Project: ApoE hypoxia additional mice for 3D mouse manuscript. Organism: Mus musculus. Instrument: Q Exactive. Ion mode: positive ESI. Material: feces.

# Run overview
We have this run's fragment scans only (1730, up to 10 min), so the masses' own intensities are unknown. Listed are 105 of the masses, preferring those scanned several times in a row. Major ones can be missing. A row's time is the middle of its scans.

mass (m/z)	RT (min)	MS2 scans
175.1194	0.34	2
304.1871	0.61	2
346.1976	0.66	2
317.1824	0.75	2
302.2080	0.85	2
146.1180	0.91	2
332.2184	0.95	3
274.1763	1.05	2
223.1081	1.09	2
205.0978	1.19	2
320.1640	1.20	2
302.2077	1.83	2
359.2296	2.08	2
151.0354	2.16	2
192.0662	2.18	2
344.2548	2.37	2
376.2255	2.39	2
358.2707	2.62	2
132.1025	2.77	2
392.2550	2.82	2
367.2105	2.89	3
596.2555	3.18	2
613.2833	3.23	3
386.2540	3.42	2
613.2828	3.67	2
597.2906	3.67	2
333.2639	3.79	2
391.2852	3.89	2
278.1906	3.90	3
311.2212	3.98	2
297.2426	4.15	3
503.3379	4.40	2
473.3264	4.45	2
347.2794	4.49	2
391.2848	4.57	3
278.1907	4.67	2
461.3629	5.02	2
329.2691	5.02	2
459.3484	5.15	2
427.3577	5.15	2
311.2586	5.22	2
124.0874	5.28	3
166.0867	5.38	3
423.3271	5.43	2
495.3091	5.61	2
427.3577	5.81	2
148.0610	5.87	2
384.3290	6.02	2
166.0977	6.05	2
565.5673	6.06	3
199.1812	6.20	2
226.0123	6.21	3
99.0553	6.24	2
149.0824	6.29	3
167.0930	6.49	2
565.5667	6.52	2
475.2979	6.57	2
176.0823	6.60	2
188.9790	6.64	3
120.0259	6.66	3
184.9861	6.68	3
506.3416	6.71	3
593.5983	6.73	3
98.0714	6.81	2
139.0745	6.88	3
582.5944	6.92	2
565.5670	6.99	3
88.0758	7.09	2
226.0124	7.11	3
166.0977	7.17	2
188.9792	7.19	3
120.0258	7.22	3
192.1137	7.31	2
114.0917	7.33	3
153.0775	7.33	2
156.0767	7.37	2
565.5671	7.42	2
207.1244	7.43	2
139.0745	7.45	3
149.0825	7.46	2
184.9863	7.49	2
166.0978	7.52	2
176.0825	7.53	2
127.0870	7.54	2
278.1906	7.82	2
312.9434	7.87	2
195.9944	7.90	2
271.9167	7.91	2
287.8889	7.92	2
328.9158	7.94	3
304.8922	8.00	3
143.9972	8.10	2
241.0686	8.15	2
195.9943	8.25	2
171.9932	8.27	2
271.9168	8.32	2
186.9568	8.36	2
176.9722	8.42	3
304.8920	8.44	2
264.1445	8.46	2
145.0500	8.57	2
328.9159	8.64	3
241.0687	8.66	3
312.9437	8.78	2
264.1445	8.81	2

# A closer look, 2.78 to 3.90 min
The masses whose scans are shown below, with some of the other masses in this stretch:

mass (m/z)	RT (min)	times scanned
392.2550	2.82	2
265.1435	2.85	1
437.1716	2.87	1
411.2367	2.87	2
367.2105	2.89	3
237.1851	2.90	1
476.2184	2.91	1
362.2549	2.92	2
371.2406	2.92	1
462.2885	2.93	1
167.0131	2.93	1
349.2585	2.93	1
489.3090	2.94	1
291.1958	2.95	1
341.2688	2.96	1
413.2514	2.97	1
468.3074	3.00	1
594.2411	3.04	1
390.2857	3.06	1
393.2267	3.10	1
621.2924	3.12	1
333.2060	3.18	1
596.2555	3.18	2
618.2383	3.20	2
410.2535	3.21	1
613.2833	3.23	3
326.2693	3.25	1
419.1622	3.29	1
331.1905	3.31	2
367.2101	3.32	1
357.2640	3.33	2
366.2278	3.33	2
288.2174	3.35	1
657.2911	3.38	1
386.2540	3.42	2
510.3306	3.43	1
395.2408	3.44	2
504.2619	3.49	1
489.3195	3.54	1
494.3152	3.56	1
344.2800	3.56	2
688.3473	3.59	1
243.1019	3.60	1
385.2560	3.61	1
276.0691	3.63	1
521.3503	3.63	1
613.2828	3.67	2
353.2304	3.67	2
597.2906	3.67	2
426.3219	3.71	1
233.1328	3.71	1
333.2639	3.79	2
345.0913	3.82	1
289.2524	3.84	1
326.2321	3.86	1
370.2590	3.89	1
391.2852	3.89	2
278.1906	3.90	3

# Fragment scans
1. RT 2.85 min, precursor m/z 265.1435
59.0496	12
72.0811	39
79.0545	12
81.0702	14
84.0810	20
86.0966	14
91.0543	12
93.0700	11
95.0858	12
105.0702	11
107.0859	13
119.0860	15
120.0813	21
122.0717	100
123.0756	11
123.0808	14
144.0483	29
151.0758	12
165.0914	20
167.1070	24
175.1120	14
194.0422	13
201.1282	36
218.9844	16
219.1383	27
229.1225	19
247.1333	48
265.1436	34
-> Precursor loses H2O to 247.1333, 2 H2O to 229.1225, CH2O2 to 219.1383, CH2O2 + H2O to 201.1282. Fragments with one fitting formula: 151.0758 C9H11O2+, 123.0808 C8H11O+, 122.0717 C6H8N3+, 120.0813 C8H10N+, 119.0860 C9H11+, 107.0859 C8H11+, 105.0702 C8H9+, 95.0858 C7H11+, 93.0700 C7H9+, 91.0543 C7H7+, 86.0966 C5H12N+, 84.0810 C5H10N+, 81.0702 C6H9+, 79.0545 C6H7+, 72.0811 C4H10N+, 59.0496 C3H7O+. Commonly read as 120.0813 (phenylalanine immonium), 84.0810 (lysine or pipecolate immonium), though other structures fit.

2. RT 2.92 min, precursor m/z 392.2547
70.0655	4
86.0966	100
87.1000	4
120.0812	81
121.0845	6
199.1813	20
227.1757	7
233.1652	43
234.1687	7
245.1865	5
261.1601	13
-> Likely formula C21H33N3O4 ([M+H]+, ion C21H34N3O4+). Estimated probability 0.98.
Peaks: 261.1601 C15H21N2O2+; 245.1865 C12H25N2O3+; 233.1652 C14H21N2O+; 227.1757 C12H23N2O2+; 199.1813 C11H23N2O+; 120.0812 C8H10N+; 86.0966 C5H12N+; 70.0655 C4H8N+
Ranked candidates for C21H33N3O4 [M+H]+: Ile-Phe-Ile, CCC(C)C(N)C(=O)NC(Cc1ccccc1)C(=O)NC(C(=O)O)C(C)CC, p=0.09; Leu-Phe-Ile, CCC(C)C(NC(=O)C(Cc1ccccc1)NC(=O)C(N)CC(C)C)C(=O)O, p=0.07; Leu-Phe-Leu, CC(C)CC(N)C(=O)NC(Cc1ccccc1)C(=O)NC(CC(C)C)C(=O)O, p=0.05; Ile-Phe-Leu, CCC(C)C(N)C(=O)NC(Cc1ccccc1)C(=O)NC(CC(C)C)C(=O)O, p=0.03; none of these, p=0.76

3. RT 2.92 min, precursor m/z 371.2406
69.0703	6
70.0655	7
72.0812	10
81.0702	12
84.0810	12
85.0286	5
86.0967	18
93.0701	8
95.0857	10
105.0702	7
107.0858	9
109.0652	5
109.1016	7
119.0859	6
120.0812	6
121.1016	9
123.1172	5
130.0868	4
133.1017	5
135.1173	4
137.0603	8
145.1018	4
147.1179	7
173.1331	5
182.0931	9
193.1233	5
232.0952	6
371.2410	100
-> Fragments with one fitting formula: 173.1331 C13H17+, 145.1018 C11H13+, 137.0603 C8H9O2+, 135.1173 C10H15+, 133.1017 C10H13+, 130.0868 C6H12NO2+, 123.1172 C9H15+, 121.1016 C9H13+, 120.0812 C8H10N+, 119.0859 C9H11+, 109.1016 C8H13+, 109.0652 C7H9O+, 107.0858 C8H11+, 105.0702 C8H9+, 95.0857 C7H11+, 93.0701 C7H9+, 86.0967 C5H12N+, 85.0286 C4H5O2+, 84.0810 C5H10N+, 81.0702 C6H9+, 72.0812 C4H10N+, 70.0655 C4H8N+, 69.0703 C5H9+. Commonly read as 120.0812 (phenylalanine immonium), 86.0967 (leucine or isoleucine immonium), 84.0810 (lysine or pipecolate immonium), though other structures fit.

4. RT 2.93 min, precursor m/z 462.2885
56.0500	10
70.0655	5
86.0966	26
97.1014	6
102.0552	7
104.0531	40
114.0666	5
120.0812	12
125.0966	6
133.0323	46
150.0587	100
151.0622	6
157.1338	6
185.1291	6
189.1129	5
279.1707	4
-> Fragments with one fitting formula: 157.1338 C8H17N2O+, 125.0966 C8H13O+, 120.0812 C8H10N+, 102.0552 C4H8NO2+, 97.1014 C7H13+, 86.0966 C5H12N+, 70.0655 C4H8N+, 56.0500 C3H6N+. Commonly read as 86.0966 (leucine or isoleucine immonium), though other structures fit. Ranked ion formulas (unconfirmed): C23H44NO6S+, score 0.47.

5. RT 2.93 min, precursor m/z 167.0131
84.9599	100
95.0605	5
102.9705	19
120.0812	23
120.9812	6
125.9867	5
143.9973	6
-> Probably not a sample metabolite as such: calcium adduct ion, CaC5H7N2O2+. Estimated probability 0.86.

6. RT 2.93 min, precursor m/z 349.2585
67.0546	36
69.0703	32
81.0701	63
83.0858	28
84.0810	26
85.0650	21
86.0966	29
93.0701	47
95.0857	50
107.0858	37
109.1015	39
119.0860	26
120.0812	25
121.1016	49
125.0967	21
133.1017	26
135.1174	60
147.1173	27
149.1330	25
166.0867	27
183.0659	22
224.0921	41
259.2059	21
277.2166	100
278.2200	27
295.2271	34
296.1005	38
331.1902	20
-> Precursor loses 3 H2O to 295.2271. Fragments with one fitting formula: 149.1330 C11H17+, 147.1173 C11H15+, 135.1174 C10H15+, 133.1017 C10H13+, 125.0967 C8H13O+, 121.1016 C9H13+, 120.0812 C8H10N+, 119.0860 C9H11+, 109.1015 C8H13+, 107.0858 C8H11+, 95.0857 C7H11+, 93.0701 C7H9+, 86.0966 C5H12N+, 85.0650 C5H9O+, 84.0810 C5H10N+, 83.0858 C6H11+, 81.0701 C6H9+, 69.0703 C5H9+, 67.0546 C5H7+. Commonly read as 120.0812 (phenylalanine immonium), 86.0966 (leucine or isoleucine immonium), 84.0810 (lysine or pipecolate immonium), though other structures fit.

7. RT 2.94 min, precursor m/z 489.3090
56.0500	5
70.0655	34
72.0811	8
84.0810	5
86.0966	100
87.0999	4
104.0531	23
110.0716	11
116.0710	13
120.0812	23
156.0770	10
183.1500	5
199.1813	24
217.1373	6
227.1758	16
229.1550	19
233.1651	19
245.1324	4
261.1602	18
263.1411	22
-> Ion formula probably C26H41N4O5+. A better scan would help confirm this. Estimated probability 0.82.
Peaks: 261.1602 C15H21N2O2+; 245.1324 C19H17+; 233.1651 C14H21N2O+; 229.1550 C11H21N2O3+; 227.1758 C12H23N2O2+; 199.1813 C11H23N2O+; 183.1500 C10H19N2O+; 156.0770 C6H10N3O2+; 120.0812 C8H10N+; 116.0710 C5H10NO2+; 110.0716 C5H8N3+; 86.0966 C5H12N+; 84.0810 C5H10N+; 72.0811 C4H10N+; 70.0655 C4H8N+; 56.0500 C3H6N+

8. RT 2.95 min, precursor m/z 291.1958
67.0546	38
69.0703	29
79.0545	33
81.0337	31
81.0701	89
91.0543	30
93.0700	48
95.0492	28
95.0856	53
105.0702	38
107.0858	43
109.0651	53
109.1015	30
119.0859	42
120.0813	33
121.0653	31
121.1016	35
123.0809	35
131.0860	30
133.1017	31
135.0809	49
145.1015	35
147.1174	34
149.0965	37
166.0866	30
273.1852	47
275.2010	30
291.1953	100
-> Precursor loses H2O to 273.1852. Fragments with one fitting formula: 149.0965 C10H13O+, 147.1174 C11H15+, 145.1015 C11H13+, 135.0809 C9H11O+, 133.1017 C10H13+, 131.0860 C10H11+, 123.0809 C8H11O+, 121.1016 C9H13+, 121.0653 C8H9O+, 119.0859 C9H11+, 109.1015 C8H13+, 109.0651 C7H9O+, 107.0858 C8H11+, 105.0702 C8H9+, 95.0856 C7H11+, 95.0492 C6H7O+, 93.0700 C7H9+, 91.0543 C7H7+, 81.0701 C6H9+, 81.0337 C5H5O+, 79.0545 C6H7+, 69.0703 C5H9+, 67.0546 C5H7+. Commonly read as 91.0543 (benzyl or tropylium), though other structures fit.

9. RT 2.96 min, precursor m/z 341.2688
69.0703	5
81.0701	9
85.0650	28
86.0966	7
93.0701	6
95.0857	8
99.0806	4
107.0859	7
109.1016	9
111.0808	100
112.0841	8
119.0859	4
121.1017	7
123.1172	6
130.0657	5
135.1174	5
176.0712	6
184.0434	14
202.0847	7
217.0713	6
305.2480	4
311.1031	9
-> Likely formula C20H36O4 ([M+H]+, ion C20H37O4+). Estimated probability 0.85.
Peaks: 305.2480 C20H33O2+ loss of 2 H2O; 135.1174 C10H15+; 123.1172 C9H15+; 121.1017 C9H13+; 119.0859 C9H11+; 111.0808 C7H11O+; 109.1016 C8H13+; 107.0859 C8H11+; 99.0806 C6H11O+; 95.0857 C7H11+; 93.0701 C7H9+; 85.0650 C5H9O+; 81.0701 C6H9+; 69.0703 C5H9+

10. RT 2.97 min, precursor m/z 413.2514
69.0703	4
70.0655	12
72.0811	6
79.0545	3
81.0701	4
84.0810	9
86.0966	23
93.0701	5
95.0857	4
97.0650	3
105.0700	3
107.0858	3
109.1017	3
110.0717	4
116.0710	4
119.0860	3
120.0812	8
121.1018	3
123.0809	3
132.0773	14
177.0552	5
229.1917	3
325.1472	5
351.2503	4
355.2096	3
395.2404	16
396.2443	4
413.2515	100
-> Precursor loses H2O to 395.2404. Ranked ion formulas (unconfirmed): C18H33N6O5+, score 0.89. The first would be C18H32N6O5 as [M+H]+. Assuming C18H33N6O5+: peaks explained: 395.2404 C18H31N6O4+, 355.2096 C15H27N6O4+, 351.2503 C17H31N6O2+, 229.1917 C12H25N2O2+, 177.0552 C10H9O3+, 132.0773 C4H10N3O2+, 123.0809 C8H11O+, 121.1018 C9H13+, 120.0812 C8H10N+, 119.0860 C9H11+, 116.0710 C5H10NO2+, 110.0717 C5H8N3+, 109.1017 C8H13+, 107.0858 C8H11+, 105.0700 C8H9+, 97.0650 C6H9O+, 95.0857 C7H11+, 93.0701 C7H9+, 86.0966 C5H12N+, 84.0810 C5H10N+, 81.0701 C6H9+, 79.0545 C6H7+, 72.0811 C4H10N+, 70.0655 C4H8N+, 69.0703 C5H9+.

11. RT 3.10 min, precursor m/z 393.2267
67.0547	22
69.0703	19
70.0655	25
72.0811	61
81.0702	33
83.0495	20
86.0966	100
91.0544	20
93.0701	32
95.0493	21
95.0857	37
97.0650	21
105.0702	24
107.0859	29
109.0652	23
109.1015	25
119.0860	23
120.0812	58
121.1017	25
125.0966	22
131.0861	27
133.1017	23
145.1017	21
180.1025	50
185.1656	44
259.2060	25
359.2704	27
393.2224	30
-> Fragments with one fitting formula: 145.1017 C11H13+, 133.1017 C10H13+, 131.0861 C10H11+, 125.0966 C8H13O+, 121.1017 C9H13+, 120.0812 C8H10N+, 119.0860 C9H11+, 109.1015 C8H13+, 109.0652 C7H9O+, 107.0859 C8H11+, 105.0702 C8H9+, 97.0650 C6H9O+, 95.0857 C7H11+, 95.0493 C6H7O+, 93.0701 C7H9+, 91.0544 C7H7+, 86.0966 C5H12N+, 83.0495 C5H7O+, 81.0702 C6H9+, 72.0811 C4H10N+, 70.0655 C4H8N+, 69.0703 C5H9+, 67.0547 C5H7+. Commonly read as 120.0812 (phenylalanine immonium), 91.0544 (benzyl or tropylium), 86.0966 (leucine or isoleucine immonium), though other structures fit.

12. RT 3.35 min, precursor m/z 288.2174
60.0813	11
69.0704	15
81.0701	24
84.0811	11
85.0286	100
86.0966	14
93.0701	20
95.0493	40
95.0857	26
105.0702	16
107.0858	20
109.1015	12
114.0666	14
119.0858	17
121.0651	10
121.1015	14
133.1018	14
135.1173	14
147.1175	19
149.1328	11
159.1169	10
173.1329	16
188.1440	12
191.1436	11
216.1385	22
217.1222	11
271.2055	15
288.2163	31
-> Ion formula probably C15H30NO4+. Estimated probability 0.80.
Peaks: 288.2163 C15H30NO4+ precursor; 191.1436 C13H19O+; 188.1440 C13H18N+; 173.1329 C13H17+; 159.1169 C12H15+; 149.1328 C11H17+; 147.1175 C11H15+; 135.1173 C10H15+; 133.1018 C10H13+; 121.1015 C9H13+; 121.0651 C8H9O+; 119.0858 C9H11+; 109.1015 C8H13+; 107.0858 C8H11+; 105.0702 C8H9+; 95.0857 C7H11+; 95.0493 C6H7O+; 93.0701 C7H9+; 86.0966 C5H12N+; 85.0286 C4H5O2+; 84.0811 C5H10N+; 81.0701 C6H9+; 69.0704 C5H9+; 60.0813 C3H10N+

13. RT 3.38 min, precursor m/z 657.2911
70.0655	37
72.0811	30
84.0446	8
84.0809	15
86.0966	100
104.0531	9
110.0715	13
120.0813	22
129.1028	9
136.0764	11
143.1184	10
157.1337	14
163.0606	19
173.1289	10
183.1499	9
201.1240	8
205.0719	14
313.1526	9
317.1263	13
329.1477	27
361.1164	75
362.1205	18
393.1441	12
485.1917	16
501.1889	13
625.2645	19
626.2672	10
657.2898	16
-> Likely formula C34H42N4O8 ([M+Na]+, ion C34H42N4NaO8+). Estimated probability 0.78.
Peaks: 657.2898 C34H42N4NaO8+ precursor; 625.2645 C33H38N4NaO7+ loss of CH4O; 501.1889 C28H30NaO7+; 393.1441 C20H22N2NaO5+; 329.1477 C16H22N2NaO4+; 313.1526 C16H22N2NaO3+; 201.1240 C9H17N2O3+; 183.1499 C10H19N2O+; 173.1289 C8H17N2O2+; 163.0606 C6H11O5+; 157.1337 C8H17N2O+; 143.1184 C7H15N2O+; 136.0764 C8H10NO+; 129.1028 C6H13N2O+; 120.0813 C8H10N+; 110.0715 C5H8N3+; 86.0966 C5H12N+; 84.0809 C5H10N+; 84.0446 C4H6NO+; 72.0811 C4H10N+; 70.0655 C4H8N+
Ranked candidates for C34H42N4O8 [M+Na]+: CCC1=C(C)C(Cc2[nH]c(C3c4[nH]c(CC5NC(=O)C(C)=C5CCO)c(C)c4C(=O)C3C(=O)OC)c(CCC(=O)O)c2C)NC1=O (in silico), p=0.16; none of these, p=0.84

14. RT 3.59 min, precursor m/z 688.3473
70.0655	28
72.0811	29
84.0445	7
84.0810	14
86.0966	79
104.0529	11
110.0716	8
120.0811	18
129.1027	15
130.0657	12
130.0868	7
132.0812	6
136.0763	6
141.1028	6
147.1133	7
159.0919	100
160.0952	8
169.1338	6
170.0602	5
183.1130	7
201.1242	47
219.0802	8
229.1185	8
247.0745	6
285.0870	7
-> Fragments with one fitting formula: 169.1338 C9H17N2O+, 159.0919 C10H11N2+, 147.1133 C6H15N2O2+, 141.1028 C7H13N2O+, 136.0763 C8H10NO+, 132.0812 C9H10N+, 130.0868 C6H12NO2+, 130.0657 C9H8N+, 129.1027 C6H13N2O+, 120.0811 C8H10N+, 110.0716 C5H8N3+, 86.0966 C5H12N+, 84.0810 C5H10N+, 84.0445 C4H6NO+, 72.0811 C4H10N+, 70.0655 C4H8N+. Commonly read as 159.0919 (tryptophan immonium), 120.0811 (phenylalanine immonium), 86.0966 (leucine or isoleucine immonium), though other structures fit.

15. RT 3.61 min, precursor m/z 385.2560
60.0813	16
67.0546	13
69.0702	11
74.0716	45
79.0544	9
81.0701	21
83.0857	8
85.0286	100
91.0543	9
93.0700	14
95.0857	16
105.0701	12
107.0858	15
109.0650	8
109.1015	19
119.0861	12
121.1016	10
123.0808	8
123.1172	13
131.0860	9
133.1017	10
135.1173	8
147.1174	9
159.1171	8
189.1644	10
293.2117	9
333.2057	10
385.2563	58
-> Likely formula C19H38O6 ([M+Na]+, ion C19H38NaO6+). Another ion of the same compound would help confirm this. Estimated probability 0.72.
Peaks: 385.2563 C19H38NaO6+ precursor; 293.2117 C18H29O3+; 189.1644 C14H21+; 159.1171 C12H15+; 147.1174 C11H15+; 135.1173 C10H15+; 133.1017 C10H13+; 131.0860 C10H11+; 123.1172 C9H15+; 123.0808 C8H11O+; 121.1016 C9H13+; 119.0861 C9H11+; 109.1015 C8H13+; 109.0650 C7H9O+; 107.0858 C8H11+; 105.0701 C8H9+; 95.0857 C7H11+; 93.0700 C7H9+; 91.0543 C7H7+; 85.0286 C4H5O2+; 83.0857 C6H11+; 81.0701 C6H9+; 79.0544 C6H7+; 69.0702 C5H9+; 67.0546 C5H7+

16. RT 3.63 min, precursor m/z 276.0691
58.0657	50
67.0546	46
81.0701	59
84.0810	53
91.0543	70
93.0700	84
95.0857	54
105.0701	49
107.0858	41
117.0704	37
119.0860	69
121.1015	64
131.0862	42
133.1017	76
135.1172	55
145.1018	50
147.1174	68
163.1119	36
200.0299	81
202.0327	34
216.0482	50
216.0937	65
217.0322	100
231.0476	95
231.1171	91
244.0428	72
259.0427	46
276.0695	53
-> Precursor loses NH3 to 259.0427, CH4O to 244.0428, CH3NO to 231.0476, C2H4O2 to 216.0482. Fragments with one fitting formula: 145.1018 C11H13+, 133.1017 C10H13+, 131.0862 C10H11+, 119.0860 C9H11+, 117.0704 C9H9+, 107.0858 C8H11+, 105.0701 C8H9+, 95.0857 C7H11+, 93.0700 C7H9+, 91.0543 C7H7+, 81.0701 C6H9+, 67.0546 C5H7+, 58.0657 C3H8N+. Commonly read as 91.0543 (benzyl or tropylium), though other structures fit.

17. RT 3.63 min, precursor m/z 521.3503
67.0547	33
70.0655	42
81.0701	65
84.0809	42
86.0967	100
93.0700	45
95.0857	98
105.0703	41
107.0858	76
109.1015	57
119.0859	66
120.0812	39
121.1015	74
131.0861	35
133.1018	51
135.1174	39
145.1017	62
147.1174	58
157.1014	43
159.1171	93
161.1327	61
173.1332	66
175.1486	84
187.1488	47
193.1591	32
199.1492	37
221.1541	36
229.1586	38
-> Fragments with one fitting formula: 173.1332 C13H17+, 161.1327 C12H17+, 159.1171 C12H15+, 157.1014 C12H13+, 147.1174 C11H15+, 145.1017 C11H13+, 135.1174 C10H15+, 133.1018 C10H13+, 131.0861 C10H11+, 121.1015 C9H13+, 120.0812 C8H10N+, 119.0859 C9H11+, 109.1015 C8H13+, 107.0858 C8H11+, 105.0703 C8H9+, 95.0857 C7H11+, 93.0700 C7H9+, 86.0967 C5H12N+, 84.0809 C5H10N+, 81.0701 C6H9+, 70.0655 C4H8N+, 67.0547 C5H7+. Commonly read as 120.0812 (phenylalanine immonium), 84.0809 (lysine or pipecolate immonium), 70.0655 (proline immonium), though other structures fit.

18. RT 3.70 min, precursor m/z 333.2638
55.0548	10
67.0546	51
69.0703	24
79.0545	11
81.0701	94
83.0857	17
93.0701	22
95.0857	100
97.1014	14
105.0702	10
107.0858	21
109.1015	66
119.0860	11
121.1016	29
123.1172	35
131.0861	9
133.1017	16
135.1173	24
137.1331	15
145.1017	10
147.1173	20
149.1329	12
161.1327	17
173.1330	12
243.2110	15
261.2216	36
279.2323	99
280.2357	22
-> Likely formula C18H36O5 ([M+H]+, ion C18H37O5+). Estimated probability 0.97. Likely class: Fatty Acyls.
Peaks: 279.2323 C18H31O2+ loss of 3 H2O; 261.2216 C18H29O+; 243.2110 C18H27+; 173.1330 C13H17+; 161.1327 C12H17+; 149.1329 C11H17+; 147.1173 C11H15+; 145.1017 C11H13+; 137.1331 C10H17+; 135.1173 C10H15+; 133.1017 C10H13+; 131.0861 C10H11+; 123.1172 C9H15+; 121.1016 C9H13+; 119.0860 C9H11+; 109.1015 C8H13+; 107.0858 C8H11+; 105.0702 C8H9+; 97.1014 C7H13+; 95.0857 C7H11+; 93.0701 C7H9+; 83.0857 C6H11+; 81.0701 C6H9+; 79.0545 C6H7+; 69.0703 C5H9+; 67.0546 C5H7+; 55.0548 C4H7+
Ranked candidates for C18H36O5 [M+H]+: CCCCCC(O)C(O)CC(O)CCCCCCCCC(=O)O (in silico), p=0.05; 9,10,13-trihydroxystearic acid, CCCCCC(O)CCC(O)C(O)CCCCCCCC(=O)O, p=0.04; 9,12,13-trihydroxyoctadecanoic acid, CCCCCC(O)C(O)CCC(O)CCCCCCCC(=O)O (in silico), p=0.03; none of these, p=0.88

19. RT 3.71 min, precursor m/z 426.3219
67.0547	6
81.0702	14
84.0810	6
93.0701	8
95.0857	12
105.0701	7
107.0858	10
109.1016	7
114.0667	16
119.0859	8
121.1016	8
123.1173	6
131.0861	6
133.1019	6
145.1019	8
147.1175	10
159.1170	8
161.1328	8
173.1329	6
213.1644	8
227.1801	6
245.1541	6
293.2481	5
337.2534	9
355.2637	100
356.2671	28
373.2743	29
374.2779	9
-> The ion is C24H44NO5+. Estimated probability 1.00.
Peaks: 373.2743 C24H37O3+ loss of 2 H2O + NH3; 355.2637 C24H35O2+; 337.2534 C24H33O+; 293.2481 C19H33O2+; 227.1801 C17H23+; 213.1644 C16H21+; 173.1329 C13H17+; 161.1328 C12H17+; 159.1170 C12H15+; 147.1175 C11H15+; 145.1019 C11H13+; 133.1019 C10H13+; 131.0861 C10H11+; 123.1173 C9H15+; 121.1016 C9H13+; 119.0859 C9H11+; 109.1016 C8H13+; 107.0858 C8H11+; 105.0701 C8H9+; 95.0857 C7H11+; 93.0701 C7H9+; 81.0702 C6H9+; 67.0547 C5H7+

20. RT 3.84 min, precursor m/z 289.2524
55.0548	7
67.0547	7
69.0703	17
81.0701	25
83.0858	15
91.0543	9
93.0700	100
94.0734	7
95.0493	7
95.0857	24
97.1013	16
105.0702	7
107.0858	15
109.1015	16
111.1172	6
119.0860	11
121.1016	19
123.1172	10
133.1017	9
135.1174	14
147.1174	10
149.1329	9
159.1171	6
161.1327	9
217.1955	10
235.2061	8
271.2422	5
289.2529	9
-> The ion is C20H33O+. Estimated probability 1.00.
Peaks: 289.2529 C20H33O+ precursor; 271.2422 C20H31+ loss of H2O; 235.2061 C16H27O+ loss of C4H6; 217.1955 C16H25+ loss of C4H8O; 161.1327 C12H17+; 159.1171 C12H15+; 149.1329 C11H17+; 147.1174 C11H15+; 135.1174 C10H15+; 133.1017 C10H13+; 123.1172 C9H15+; 121.1016 C9H13+; 119.0860 C9H11+; 111.1172 C8H15+; 109.1015 C8H13+; 107.0858 C8H11+; 105.0702 C8H9+; 97.1013 C7H13+; 95.0857 C7H11+; 95.0493 C6H7O+; 93.0700 C7H9+; 91.0543 C7H7+; 83.0858 C6H11+; 81.0701 C6H9+; 69.0703 C5H9+; 67.0547 C5H7+; 55.0548 C4H7+

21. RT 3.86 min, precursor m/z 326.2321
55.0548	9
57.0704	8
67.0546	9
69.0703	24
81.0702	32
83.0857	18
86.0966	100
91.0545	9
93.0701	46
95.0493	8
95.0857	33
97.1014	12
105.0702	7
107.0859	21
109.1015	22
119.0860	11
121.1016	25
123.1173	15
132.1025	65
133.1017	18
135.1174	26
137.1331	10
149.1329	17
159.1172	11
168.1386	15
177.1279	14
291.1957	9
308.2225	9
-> The ion is C18H32NO4+. Estimated probability 1.00. Likely class: Carboxylic acids and derivatives.
Peaks: 308.2225 C18H30NO3+ loss of H2O; 291.1957 C18H27O3+ loss of H2O + NH3; 177.1279 C12H17O+; 168.1386 C10H18NO+; 159.1172 C12H15+; 149.1329 C11H17+; 137.1331 C10H17+; 135.1174 C10H15+; 133.1017 C10H13+; 132.1025 C6H14NO2+; 123.1173 C9H15+; 121.1016 C9H13+; 119.0860 C9H11+; 109.1015 C8H13+; 107.0859 C8H11+; 105.0702 C8H9+; 97.1014 C7H13+; 95.0857 C7H11+; 95.0493 C6H7O+; 93.0701 C7H9+; 91.0545 C7H7+; 86.0966 C5H12N+; 83.0857 C6H11+; 81.0702 C6H9+; 69.0703 C5H9+; 67.0546 C5H7+; 57.0704 C4H9+; 55.0548 C4H7+

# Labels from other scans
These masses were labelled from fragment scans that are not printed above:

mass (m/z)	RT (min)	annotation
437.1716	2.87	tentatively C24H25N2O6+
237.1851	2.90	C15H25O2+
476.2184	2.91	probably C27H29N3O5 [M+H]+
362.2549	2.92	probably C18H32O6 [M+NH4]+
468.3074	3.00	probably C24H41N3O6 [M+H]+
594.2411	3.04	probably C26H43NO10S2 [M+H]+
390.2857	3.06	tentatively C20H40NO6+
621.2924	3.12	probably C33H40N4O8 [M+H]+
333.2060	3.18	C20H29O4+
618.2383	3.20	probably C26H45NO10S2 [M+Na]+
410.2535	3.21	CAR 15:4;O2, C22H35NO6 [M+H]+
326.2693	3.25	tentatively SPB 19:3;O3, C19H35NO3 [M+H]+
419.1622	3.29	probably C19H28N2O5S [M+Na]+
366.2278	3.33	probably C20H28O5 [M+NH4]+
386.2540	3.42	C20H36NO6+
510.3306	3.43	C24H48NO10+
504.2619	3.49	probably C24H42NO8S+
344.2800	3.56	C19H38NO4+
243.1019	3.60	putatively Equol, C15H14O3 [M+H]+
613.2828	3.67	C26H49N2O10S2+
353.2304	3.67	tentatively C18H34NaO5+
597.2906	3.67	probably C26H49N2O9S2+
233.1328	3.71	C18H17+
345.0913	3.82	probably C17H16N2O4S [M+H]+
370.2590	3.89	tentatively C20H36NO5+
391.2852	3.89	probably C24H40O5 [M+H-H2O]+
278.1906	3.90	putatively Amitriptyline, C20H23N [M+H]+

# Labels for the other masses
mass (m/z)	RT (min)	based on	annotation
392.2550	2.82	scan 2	probably C21H33N3O4 [M+H]+
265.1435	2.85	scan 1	no label
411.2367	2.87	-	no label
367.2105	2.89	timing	probably [M+Na]+ of the molecule that gives 362.2549 (C18H32O6)
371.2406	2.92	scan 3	no label
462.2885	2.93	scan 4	no label
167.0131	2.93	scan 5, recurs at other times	probably a calcium adduct ion (perhaps background, or a peak's tail)
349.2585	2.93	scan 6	no label
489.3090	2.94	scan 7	tentatively C26H41N4O5+
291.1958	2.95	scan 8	no label
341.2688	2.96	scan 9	probably C20H36O4 [M+H]+
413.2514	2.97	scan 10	no label
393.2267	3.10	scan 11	no label
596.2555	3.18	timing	probably [M+H]+ of the molecule that gives 618.2383 (C26H45NO10S2)
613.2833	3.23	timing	probably [M+NH4]+ of the molecule that gives 618.2383 (C26H45NO10S2)
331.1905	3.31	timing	probably [M+H-H2O]+ of the molecule that gives 366.2278 (C20H28O5)
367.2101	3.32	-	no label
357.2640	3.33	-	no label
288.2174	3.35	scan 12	tentatively C15H30NO4+
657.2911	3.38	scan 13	probably C34H42N4O8 [M+Na]+
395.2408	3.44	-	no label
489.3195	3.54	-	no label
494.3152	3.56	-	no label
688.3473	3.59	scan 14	no label
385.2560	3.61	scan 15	probably C19H38O6 [M+Na]+
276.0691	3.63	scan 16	no label
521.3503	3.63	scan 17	no label
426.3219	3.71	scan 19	C24H44NO5+
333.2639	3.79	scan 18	probably C18H36O5 [M+H]+
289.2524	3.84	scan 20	C20H33O+
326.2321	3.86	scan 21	C18H32NO4+

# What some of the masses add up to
- At 2.92 min, 2 masses probably come from one molecule, C18H32O6: 362.2549 [M+NH4]+ and 367.2105 [M+Na]+.
- At 3.20 min, 3 masses probably come from one molecule, C26H45NO10S2: 618.2383 [M+Na]+, 596.2555 [M+H]+ and 613.2833 [M+NH4]+.
- At 3.33 min, 2 masses probably come from one molecule, C20H28O5: 366.2278 [M+NH4]+ and 331.1905 [M+H-H2O]+.